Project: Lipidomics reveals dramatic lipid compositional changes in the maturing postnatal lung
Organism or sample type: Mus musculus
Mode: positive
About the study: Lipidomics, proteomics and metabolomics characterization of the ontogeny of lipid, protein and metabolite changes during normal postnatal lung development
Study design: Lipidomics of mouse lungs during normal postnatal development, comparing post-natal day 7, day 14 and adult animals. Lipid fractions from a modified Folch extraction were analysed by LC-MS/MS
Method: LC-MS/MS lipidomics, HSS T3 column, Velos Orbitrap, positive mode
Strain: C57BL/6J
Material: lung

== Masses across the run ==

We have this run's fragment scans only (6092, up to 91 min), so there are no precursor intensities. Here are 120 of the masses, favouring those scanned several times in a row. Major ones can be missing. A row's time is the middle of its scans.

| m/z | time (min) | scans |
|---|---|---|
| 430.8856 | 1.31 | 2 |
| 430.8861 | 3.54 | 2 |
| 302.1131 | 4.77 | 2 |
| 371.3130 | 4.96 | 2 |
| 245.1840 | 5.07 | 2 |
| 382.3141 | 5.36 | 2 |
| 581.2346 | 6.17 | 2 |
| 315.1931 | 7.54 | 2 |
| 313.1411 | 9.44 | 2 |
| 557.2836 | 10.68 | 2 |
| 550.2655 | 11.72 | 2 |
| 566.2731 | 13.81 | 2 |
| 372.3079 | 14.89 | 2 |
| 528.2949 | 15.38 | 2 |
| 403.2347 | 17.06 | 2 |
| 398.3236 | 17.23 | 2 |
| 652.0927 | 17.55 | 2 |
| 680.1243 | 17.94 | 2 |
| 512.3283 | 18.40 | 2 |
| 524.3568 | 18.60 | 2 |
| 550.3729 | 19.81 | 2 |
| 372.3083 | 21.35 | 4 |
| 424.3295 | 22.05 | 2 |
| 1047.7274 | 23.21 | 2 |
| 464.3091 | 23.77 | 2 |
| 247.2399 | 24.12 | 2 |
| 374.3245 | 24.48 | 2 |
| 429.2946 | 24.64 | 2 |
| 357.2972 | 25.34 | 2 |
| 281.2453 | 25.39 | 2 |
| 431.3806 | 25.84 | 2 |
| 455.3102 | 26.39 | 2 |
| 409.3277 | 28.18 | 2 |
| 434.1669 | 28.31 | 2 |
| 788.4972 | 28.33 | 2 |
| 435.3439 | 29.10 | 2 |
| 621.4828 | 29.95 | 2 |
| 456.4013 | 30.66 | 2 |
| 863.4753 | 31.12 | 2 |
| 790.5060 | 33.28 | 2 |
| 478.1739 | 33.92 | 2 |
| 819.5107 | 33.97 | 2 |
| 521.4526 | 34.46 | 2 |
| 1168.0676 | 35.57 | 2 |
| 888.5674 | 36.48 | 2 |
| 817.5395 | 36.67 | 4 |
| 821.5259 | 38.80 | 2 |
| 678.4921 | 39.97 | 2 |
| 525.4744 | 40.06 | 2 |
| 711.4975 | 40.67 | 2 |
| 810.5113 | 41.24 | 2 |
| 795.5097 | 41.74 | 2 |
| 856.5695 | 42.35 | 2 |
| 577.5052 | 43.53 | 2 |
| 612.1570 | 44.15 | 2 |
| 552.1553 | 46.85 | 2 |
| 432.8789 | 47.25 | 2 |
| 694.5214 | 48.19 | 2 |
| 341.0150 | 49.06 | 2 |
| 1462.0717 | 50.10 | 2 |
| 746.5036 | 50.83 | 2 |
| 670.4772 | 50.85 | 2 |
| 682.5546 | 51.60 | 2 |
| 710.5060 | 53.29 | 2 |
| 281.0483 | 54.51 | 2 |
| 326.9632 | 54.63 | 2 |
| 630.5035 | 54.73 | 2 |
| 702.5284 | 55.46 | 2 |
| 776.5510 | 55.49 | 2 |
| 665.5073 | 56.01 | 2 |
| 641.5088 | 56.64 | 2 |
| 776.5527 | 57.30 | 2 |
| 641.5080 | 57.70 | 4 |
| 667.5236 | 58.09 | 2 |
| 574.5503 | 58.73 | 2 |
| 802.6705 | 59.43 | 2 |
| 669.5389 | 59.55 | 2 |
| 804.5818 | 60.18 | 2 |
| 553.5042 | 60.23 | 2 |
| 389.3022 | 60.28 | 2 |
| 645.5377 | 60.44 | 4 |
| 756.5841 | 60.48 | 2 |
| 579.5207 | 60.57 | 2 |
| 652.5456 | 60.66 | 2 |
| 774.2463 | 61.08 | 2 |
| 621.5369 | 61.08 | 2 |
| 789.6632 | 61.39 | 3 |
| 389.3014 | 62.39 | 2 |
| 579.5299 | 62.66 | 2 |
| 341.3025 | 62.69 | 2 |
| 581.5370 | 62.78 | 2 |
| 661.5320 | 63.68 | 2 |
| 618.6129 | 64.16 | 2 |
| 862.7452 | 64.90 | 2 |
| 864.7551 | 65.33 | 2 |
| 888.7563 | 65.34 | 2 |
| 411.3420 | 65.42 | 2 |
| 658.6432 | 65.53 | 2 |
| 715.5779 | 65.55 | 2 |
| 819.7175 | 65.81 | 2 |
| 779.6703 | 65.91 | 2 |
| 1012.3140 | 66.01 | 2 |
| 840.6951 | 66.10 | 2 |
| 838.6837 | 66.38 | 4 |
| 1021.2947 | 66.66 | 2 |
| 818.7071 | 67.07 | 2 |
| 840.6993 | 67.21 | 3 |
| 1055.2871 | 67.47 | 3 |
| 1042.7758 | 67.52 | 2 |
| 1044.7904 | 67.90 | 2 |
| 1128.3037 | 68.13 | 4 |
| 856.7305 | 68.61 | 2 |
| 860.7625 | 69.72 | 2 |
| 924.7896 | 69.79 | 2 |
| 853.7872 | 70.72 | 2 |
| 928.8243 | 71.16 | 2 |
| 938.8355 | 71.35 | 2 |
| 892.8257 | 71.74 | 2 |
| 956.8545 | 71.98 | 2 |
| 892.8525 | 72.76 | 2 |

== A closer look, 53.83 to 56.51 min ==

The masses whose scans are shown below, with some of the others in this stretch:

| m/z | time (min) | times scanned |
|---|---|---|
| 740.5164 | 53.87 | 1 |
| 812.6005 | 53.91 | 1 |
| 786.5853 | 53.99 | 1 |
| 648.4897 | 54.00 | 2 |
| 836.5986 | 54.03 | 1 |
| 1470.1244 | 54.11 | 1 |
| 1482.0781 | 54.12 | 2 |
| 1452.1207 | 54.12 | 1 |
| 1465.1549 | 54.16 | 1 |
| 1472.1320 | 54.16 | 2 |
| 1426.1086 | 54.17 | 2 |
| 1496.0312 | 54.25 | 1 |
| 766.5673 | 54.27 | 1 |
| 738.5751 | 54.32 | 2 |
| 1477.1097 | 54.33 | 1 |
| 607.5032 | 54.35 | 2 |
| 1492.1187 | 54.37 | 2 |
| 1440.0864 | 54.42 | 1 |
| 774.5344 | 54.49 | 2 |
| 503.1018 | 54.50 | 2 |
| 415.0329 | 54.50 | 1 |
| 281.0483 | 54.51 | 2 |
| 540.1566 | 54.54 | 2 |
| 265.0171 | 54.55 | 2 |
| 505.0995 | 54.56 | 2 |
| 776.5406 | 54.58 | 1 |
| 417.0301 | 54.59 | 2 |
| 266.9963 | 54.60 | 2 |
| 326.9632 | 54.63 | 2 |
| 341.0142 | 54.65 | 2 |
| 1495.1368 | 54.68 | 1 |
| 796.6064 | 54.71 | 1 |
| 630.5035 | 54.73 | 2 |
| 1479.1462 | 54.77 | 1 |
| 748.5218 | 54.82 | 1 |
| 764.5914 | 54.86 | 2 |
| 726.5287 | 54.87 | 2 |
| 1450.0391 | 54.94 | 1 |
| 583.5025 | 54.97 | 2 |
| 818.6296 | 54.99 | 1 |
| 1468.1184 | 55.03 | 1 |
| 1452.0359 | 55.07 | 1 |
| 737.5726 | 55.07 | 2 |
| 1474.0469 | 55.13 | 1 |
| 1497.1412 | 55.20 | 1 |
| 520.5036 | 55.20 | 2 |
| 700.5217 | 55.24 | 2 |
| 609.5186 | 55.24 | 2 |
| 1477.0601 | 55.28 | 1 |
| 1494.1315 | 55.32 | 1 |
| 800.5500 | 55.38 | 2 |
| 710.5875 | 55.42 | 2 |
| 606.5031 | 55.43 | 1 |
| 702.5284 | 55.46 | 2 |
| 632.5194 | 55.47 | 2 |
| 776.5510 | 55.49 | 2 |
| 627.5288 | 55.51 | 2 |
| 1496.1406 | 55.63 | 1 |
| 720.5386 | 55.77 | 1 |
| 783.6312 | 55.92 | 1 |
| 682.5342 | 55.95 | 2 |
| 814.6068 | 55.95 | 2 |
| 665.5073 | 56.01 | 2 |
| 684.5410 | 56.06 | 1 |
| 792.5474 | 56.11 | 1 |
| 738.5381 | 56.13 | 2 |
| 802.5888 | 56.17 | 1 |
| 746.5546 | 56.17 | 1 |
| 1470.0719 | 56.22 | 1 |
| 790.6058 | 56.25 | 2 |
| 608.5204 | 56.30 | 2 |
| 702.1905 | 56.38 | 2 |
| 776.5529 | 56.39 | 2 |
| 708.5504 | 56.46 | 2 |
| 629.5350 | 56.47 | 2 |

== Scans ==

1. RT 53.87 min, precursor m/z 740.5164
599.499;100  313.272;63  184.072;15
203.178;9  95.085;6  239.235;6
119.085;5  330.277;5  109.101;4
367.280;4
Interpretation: The ion is C41H75NO8P+. Estimated probability 1.00. Class: Glycerophospholipids.
Peaks: 95.085 = C7H11+; 119.085 = C9H11+; 184.072 = C5H15NO4P+; 203.178 = C15H23+; 239.235 = C16H31O+; 313.272 = C19H37O3+; 330.277 = C22H36NO+; 599.499 = C39H67O4+ (loss of C2H8NO4P)

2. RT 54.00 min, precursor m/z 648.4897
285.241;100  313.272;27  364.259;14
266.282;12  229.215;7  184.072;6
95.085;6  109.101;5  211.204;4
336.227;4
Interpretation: A weak lead: PE O-30:1, C35H70NO7P, [M+H]+. Estimated probability 0.62.
Peaks: 95.085 = C7H11+; 109.101 = C8H13+; 184.072 = C5H15NO4P+; 211.204 = C14H27O+; 229.215 = C14H29O2+; 266.282 = C18H36N+; 285.241 = C17H33O3+; 313.272 = C19H37O3+; 364.259 = C18H39NO4P+

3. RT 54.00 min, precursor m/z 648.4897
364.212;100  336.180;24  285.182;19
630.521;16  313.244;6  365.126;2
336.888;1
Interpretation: The ion is C35H71NO7P+. A better scan would help confirm this. Much of the strong signal is not assigned to this ion.

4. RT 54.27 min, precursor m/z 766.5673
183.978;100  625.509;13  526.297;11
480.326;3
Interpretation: Likely the lipid PC 36:3 (C44H82NO8P, [M+H-H2O]+). Estimated probability 0.81.

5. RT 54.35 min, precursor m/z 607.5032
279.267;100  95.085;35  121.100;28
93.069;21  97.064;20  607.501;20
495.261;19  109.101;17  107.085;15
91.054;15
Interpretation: Best ion formula, uncertain: C41H67O3+.
Peaks: 91.054 = C7H7+; 93.069 = C7H9+; 95.085 = C7H11+; 97.064 = C6H9O+; 107.085 = C8H11+; 109.101 = C8H13+; 121.100 = C9H13+; 279.267 = C19H35O+; 607.501 = C41H67O3+ precursor

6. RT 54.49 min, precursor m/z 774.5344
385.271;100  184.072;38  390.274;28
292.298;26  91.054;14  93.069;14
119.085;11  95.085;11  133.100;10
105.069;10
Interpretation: The ion is C45H77NO7P+. Estimated probability 1.00. Class: Glycerophospholipids.
Peaks: 91.054 = C7H7+; 93.069 = C7H9+; 95.085 = C7H11+; 105.069 = C8H9+; 119.085 = C9H11+; 133.100 = C10H13+; 184.072 = C5H15NO4P+; 292.298 = C20H38N+; 385.271 = C25H37O3+; 390.274 = C20H41NO4P+

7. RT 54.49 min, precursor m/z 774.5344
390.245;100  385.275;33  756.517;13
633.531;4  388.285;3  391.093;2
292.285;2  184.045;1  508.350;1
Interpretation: Best ion formula, uncertain: C45H77NO7P+.

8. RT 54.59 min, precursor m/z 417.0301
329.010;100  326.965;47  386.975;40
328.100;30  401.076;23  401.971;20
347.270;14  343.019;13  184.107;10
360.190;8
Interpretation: Likely inorganic or metal-containing ion. A better scan would help confirm this. Estimated probability 0.78.

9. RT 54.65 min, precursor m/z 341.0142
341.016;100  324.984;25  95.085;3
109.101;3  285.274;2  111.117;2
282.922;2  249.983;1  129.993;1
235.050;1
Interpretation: Formula candidates: C16H15Cl2O2S+ 0.15. Small ions: 111.117 C8H15+, 109.101 C8H13+, 95.085 C7H11+.

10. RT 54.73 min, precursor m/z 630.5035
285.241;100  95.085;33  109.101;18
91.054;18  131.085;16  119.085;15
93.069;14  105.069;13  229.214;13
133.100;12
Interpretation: Best ion formula, uncertain: C39H68NO5+.
Peaks: 91.054 = C7H7+; 93.069 = C7H9+; 95.085 = C7H11+; 105.069 = C8H9+; 109.101 = C8H13+; 119.085 = C9H11+; 131.085 = C10H11+; 133.100 = C10H13+; 229.214 = C14H29O2+; 285.241 = C17H33O3+

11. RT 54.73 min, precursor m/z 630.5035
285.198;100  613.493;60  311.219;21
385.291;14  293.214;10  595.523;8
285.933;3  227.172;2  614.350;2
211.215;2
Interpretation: The ion is C39H68NO5+. A better scan would help confirm this. Much of the strong signal is not assigned to this ion.

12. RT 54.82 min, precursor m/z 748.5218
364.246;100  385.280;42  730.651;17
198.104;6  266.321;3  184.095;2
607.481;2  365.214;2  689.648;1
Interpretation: A weak lead: PE 38:5, C43H76NO8P, [M+H-H2O]+. Estimated probability 0.60.
Peaks: 364.246 = C21H34NO4+

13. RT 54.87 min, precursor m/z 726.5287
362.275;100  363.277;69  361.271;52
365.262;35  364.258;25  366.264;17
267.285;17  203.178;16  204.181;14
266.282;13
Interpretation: Best ion formula, uncertain: C41H75NO7P+. The selected precursor is its M+2 isotope peak.

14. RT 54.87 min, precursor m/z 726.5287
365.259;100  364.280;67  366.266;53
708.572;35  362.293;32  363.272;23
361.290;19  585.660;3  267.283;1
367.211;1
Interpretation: Best ion formula, uncertain: C41H75NO7P+. The selected precursor is its M+2 isotope peak. Estimated probability 0.79.

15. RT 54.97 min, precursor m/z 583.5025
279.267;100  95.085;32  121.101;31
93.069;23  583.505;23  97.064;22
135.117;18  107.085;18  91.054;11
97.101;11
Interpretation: Best ion formula, uncertain: C39H67O3+. Estimated probability 0.51.
Peaks: 91.054 = C7H7+; 93.069 = C7H9+; 95.085 = C7H11+; 97.064 = C6H9O+; 97.101 = C7H13+; 107.085 = C8H11+; 121.101 = C9H13+; 135.117 = C10H15+; 279.267 = C19H35O+; 583.505 = C39H67O3+ precursor

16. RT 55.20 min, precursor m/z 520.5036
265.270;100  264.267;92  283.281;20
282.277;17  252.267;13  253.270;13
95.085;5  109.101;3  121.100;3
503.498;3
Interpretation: Fragments are those of a ceramide. Mass fits Cer 18:1;O2/16:0, C34H67NO3, as [M+H-H2O]+.
Peaks: 95.085 = C7H11+; 252.267 = C17H34N+; 264.267 = C18H34N+; 282.277 = C18H36NO+

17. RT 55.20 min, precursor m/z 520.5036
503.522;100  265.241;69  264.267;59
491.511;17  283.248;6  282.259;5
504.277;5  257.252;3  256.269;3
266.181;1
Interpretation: Lipid: Cer 18:1;O2/16:0 (C34H67NO3, [M+H-H2O]+). Double-bond positions are not determined.
Peaks: 264.267 = C18H34N+

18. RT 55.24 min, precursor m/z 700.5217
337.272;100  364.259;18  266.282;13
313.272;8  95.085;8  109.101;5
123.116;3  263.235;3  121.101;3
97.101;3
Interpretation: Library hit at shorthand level: PE O-34:3 | C39H74NO7P | [M+H]+. Belongs to ether phosphatidylethanolamine.
Peaks: 95.085 = C7H11+; 97.101 = C7H13+; 109.101 = C8H13+; 121.101 = C9H13+; 123.116 = C9H15+; 263.235 = C18H31O+; 266.282 = C18H36N+; 313.272 = C19H37O3+; 337.272 = C21H37O3+; 364.259 = C18H39NO4P+

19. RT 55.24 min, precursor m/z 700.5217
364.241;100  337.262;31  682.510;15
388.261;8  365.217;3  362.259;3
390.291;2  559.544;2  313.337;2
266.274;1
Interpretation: The ion is C39H75NO7P+. A better scan would help confirm this.

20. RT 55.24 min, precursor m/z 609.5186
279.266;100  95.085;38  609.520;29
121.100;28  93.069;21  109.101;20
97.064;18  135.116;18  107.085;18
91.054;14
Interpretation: Formula candidates: C41H69O3+ 0.80. If right, neutral C41H68O3, [M+H]+. Assuming C41H69O3+: peaks explained: 279.266 C19H35O+, 135.116 C10H15+, 121.100 C9H13+, 109.101 C8H13+, 107.085 C8H11+, 97.064 C6H9O+, 95.085 C7H11+, 93.069 C7H9+, 91.054 C7H7+.

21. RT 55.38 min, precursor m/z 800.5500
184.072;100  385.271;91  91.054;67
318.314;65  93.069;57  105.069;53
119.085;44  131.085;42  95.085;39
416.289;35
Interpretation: Best ion formula, uncertain: C47H79NO7P+. Estimated probability 0.80.
Peaks: 91.054 = C7H7+; 93.069 = C7H9+; 95.085 = C7H11+; 105.069 = C8H9+; 119.085 = C9H11+; 131.085 = C10H11+; 184.072 = C5H15NO4P+; 318.314 = C22H40N+; 385.271 = C25H37O3+; 416.289 = C22H43NO4P+

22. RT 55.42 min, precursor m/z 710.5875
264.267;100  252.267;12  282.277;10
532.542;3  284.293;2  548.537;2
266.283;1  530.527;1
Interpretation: Ion C42H80NO7+, likely [M+H-H2O]+ of C42H81NO8; structure open. Estimated probability 0.99.
Peaks: 252.267 = C17H34N+; 264.267 = C18H34N+; 282.277 = C18H36NO+

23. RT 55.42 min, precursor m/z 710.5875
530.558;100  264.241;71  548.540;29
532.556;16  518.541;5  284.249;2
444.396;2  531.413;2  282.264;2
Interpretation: The ion is C42H80NO7+. A better scan would help confirm this.

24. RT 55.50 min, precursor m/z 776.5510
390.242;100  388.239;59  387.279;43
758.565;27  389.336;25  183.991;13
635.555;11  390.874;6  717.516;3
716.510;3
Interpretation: Best ion formula, uncertain: C45H79NO7P+. Estimated probability 0.51.
Peaks: 183.991 = C7H5O4P+•; 390.242 = C26H32NO2+

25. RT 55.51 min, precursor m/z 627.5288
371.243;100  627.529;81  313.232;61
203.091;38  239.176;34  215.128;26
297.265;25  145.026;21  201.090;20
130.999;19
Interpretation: The ion is C41H71O4+. A better scan would help confirm this. Much of the strong signal is not assigned to this ion.

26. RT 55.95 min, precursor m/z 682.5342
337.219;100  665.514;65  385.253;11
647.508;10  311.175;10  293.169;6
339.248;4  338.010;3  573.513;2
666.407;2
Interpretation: The ion is C43H72NO5+. A better scan would help confirm this.

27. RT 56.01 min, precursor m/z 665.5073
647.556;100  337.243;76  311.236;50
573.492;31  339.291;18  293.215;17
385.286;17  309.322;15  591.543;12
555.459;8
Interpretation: The ion is C43H69O5+. A better scan would help confirm this. Much of the strong signal is not assigned to this ion.

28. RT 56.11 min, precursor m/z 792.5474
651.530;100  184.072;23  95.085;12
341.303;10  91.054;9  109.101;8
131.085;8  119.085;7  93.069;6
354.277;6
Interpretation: The ion is C45H79NO8P+. Estimated probability 1.00. Class: Glycerophospholipids.
Peaks: 91.054 = C7H7+; 93.069 = C7H9+; 95.085 = C7H11+; 109.101 = C8H13+; 119.085 = C9H11+; 131.085 = C10H11+; 184.072 = C5H15NO4P+; 341.303 = C21H41O3+; 354.277 = C24H36NO+; 651.530 = C43H71O4+ (loss of C2H8NO4P)

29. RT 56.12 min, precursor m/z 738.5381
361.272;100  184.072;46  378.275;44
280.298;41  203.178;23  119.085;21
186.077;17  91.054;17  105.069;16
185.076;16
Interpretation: The ion is C42H77NO7P+. Estimated probability 1.00. Class: Glycerophospholipids.
Peaks: 91.054 = C7H7+; 105.069 = C8H9+; 119.085 = C9H11+; 184.072 = C5H15NO4P+; 203.178 = C15H23+; 280.298 = C19H38N+; 361.272 = C23H37O3+; 378.275 = C19H41NO4P+

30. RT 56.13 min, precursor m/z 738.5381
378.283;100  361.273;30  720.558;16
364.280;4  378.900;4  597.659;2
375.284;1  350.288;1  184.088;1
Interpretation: Best ion formula, uncertain: C42H77NO7P+.

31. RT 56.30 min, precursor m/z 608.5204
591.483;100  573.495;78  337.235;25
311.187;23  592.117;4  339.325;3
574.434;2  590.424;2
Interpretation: Best ion formula, uncertain: C37H70NO5+.

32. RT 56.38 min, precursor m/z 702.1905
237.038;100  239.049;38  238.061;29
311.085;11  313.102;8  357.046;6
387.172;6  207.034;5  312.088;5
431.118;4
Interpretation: Formula candidates: C32H36N3O13S+ 0.15.

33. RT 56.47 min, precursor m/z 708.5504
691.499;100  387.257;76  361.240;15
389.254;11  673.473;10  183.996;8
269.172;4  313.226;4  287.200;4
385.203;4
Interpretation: The ion is C45H74NO5+. A better scan would help confirm this. Much of the strong signal is not assigned to this ion.

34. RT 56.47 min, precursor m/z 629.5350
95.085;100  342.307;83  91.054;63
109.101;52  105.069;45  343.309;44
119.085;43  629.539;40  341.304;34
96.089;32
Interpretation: Best ion formula, uncertain: C41H71O4+.

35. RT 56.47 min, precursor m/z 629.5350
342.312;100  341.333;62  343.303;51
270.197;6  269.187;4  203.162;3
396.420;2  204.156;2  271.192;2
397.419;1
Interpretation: Best ion formula, uncertain: C41H71O4+. The selected precursor is its M+2 isotope peak.

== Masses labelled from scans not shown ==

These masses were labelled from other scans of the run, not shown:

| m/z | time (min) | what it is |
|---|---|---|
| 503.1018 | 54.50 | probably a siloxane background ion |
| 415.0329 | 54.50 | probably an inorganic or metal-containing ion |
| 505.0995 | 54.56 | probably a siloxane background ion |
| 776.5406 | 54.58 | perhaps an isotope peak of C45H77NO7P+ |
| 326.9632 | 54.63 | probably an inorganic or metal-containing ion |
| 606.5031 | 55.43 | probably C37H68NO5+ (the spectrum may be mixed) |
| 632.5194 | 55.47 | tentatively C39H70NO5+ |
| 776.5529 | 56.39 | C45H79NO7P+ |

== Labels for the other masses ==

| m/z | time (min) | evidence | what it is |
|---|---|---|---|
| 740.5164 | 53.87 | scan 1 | C41H75NO8P+ |
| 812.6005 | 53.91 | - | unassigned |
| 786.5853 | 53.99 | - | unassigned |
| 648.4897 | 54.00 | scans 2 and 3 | tentatively PE O-30:1, C35H70NO7P [M+H]+ |
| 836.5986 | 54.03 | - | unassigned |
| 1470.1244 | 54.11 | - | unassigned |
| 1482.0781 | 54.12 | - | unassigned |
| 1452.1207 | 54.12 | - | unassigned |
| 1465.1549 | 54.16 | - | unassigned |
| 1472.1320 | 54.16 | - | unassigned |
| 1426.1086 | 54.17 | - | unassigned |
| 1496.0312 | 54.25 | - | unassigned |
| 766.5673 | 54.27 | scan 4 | likely PC 36:3, C44H82NO8P [M+H-H2O]+ |
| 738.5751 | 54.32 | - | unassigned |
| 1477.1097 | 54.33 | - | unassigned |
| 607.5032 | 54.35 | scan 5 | tentatively C41H67O3+ |
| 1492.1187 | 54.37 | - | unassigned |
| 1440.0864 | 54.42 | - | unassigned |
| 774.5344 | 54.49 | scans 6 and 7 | C45H77NO7P+ |
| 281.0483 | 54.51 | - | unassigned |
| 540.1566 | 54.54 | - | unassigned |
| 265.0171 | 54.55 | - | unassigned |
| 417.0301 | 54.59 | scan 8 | probably an inorganic or metal-containing ion |
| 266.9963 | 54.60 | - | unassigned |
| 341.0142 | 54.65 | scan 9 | unassigned |
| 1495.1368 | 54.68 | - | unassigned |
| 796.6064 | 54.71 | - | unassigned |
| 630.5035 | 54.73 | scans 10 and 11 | tentatively C39H68NO5+ |
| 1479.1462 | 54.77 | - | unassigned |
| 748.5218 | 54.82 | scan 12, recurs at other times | tentatively PE 38:5, C43H76NO8P [M+H-H2O]+ (perhaps background, or a peak's tail) |
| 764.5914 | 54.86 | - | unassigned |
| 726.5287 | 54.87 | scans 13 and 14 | perhaps an isotope peak of C41H75NO7P+ |
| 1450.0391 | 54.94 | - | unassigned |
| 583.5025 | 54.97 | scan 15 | tentatively C39H67O3+ |
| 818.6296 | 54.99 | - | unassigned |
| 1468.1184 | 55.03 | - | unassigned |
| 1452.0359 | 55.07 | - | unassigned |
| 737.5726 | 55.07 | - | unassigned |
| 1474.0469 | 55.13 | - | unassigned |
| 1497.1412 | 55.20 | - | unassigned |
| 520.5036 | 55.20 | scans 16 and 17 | Cer 18:1;O2/16:0, C34H67NO3 [M+H-H2O]+ |
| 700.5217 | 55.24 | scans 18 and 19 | putatively PE O-34:3, C39H74NO7P [M+H]+ |
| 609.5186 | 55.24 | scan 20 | unassigned |
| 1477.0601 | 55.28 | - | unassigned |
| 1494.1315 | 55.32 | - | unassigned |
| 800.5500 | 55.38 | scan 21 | tentatively C47H79NO7P+ |
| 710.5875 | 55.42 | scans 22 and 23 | probably C42H81NO8 [M+H-H2O]+ |
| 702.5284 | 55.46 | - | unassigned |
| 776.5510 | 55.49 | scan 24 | tentatively C45H79NO7P+ |
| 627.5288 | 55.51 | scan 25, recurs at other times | probably C41H71O4+ (the spectrum may be mixed) (perhaps background, or a peak's tail) |
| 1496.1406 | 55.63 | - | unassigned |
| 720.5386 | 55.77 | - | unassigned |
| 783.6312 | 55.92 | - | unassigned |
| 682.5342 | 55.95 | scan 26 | probably C43H72NO5+ |
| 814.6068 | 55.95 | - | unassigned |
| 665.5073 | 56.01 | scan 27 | probably C43H69O5+ (the spectrum may be mixed) |
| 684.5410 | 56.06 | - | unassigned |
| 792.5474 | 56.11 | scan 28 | C45H79NO8P+ |
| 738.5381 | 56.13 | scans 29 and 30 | C42H77NO7P+ |
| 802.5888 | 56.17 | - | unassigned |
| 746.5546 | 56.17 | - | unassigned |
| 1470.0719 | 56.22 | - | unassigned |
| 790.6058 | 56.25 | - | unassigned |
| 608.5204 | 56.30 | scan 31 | tentatively C37H70NO5+ |
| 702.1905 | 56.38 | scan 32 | unassigned |
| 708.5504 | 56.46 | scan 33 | probably C45H74NO5+ (the spectrum may be mixed) |
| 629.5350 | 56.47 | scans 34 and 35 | perhaps an isotope peak of C41H71O4+ |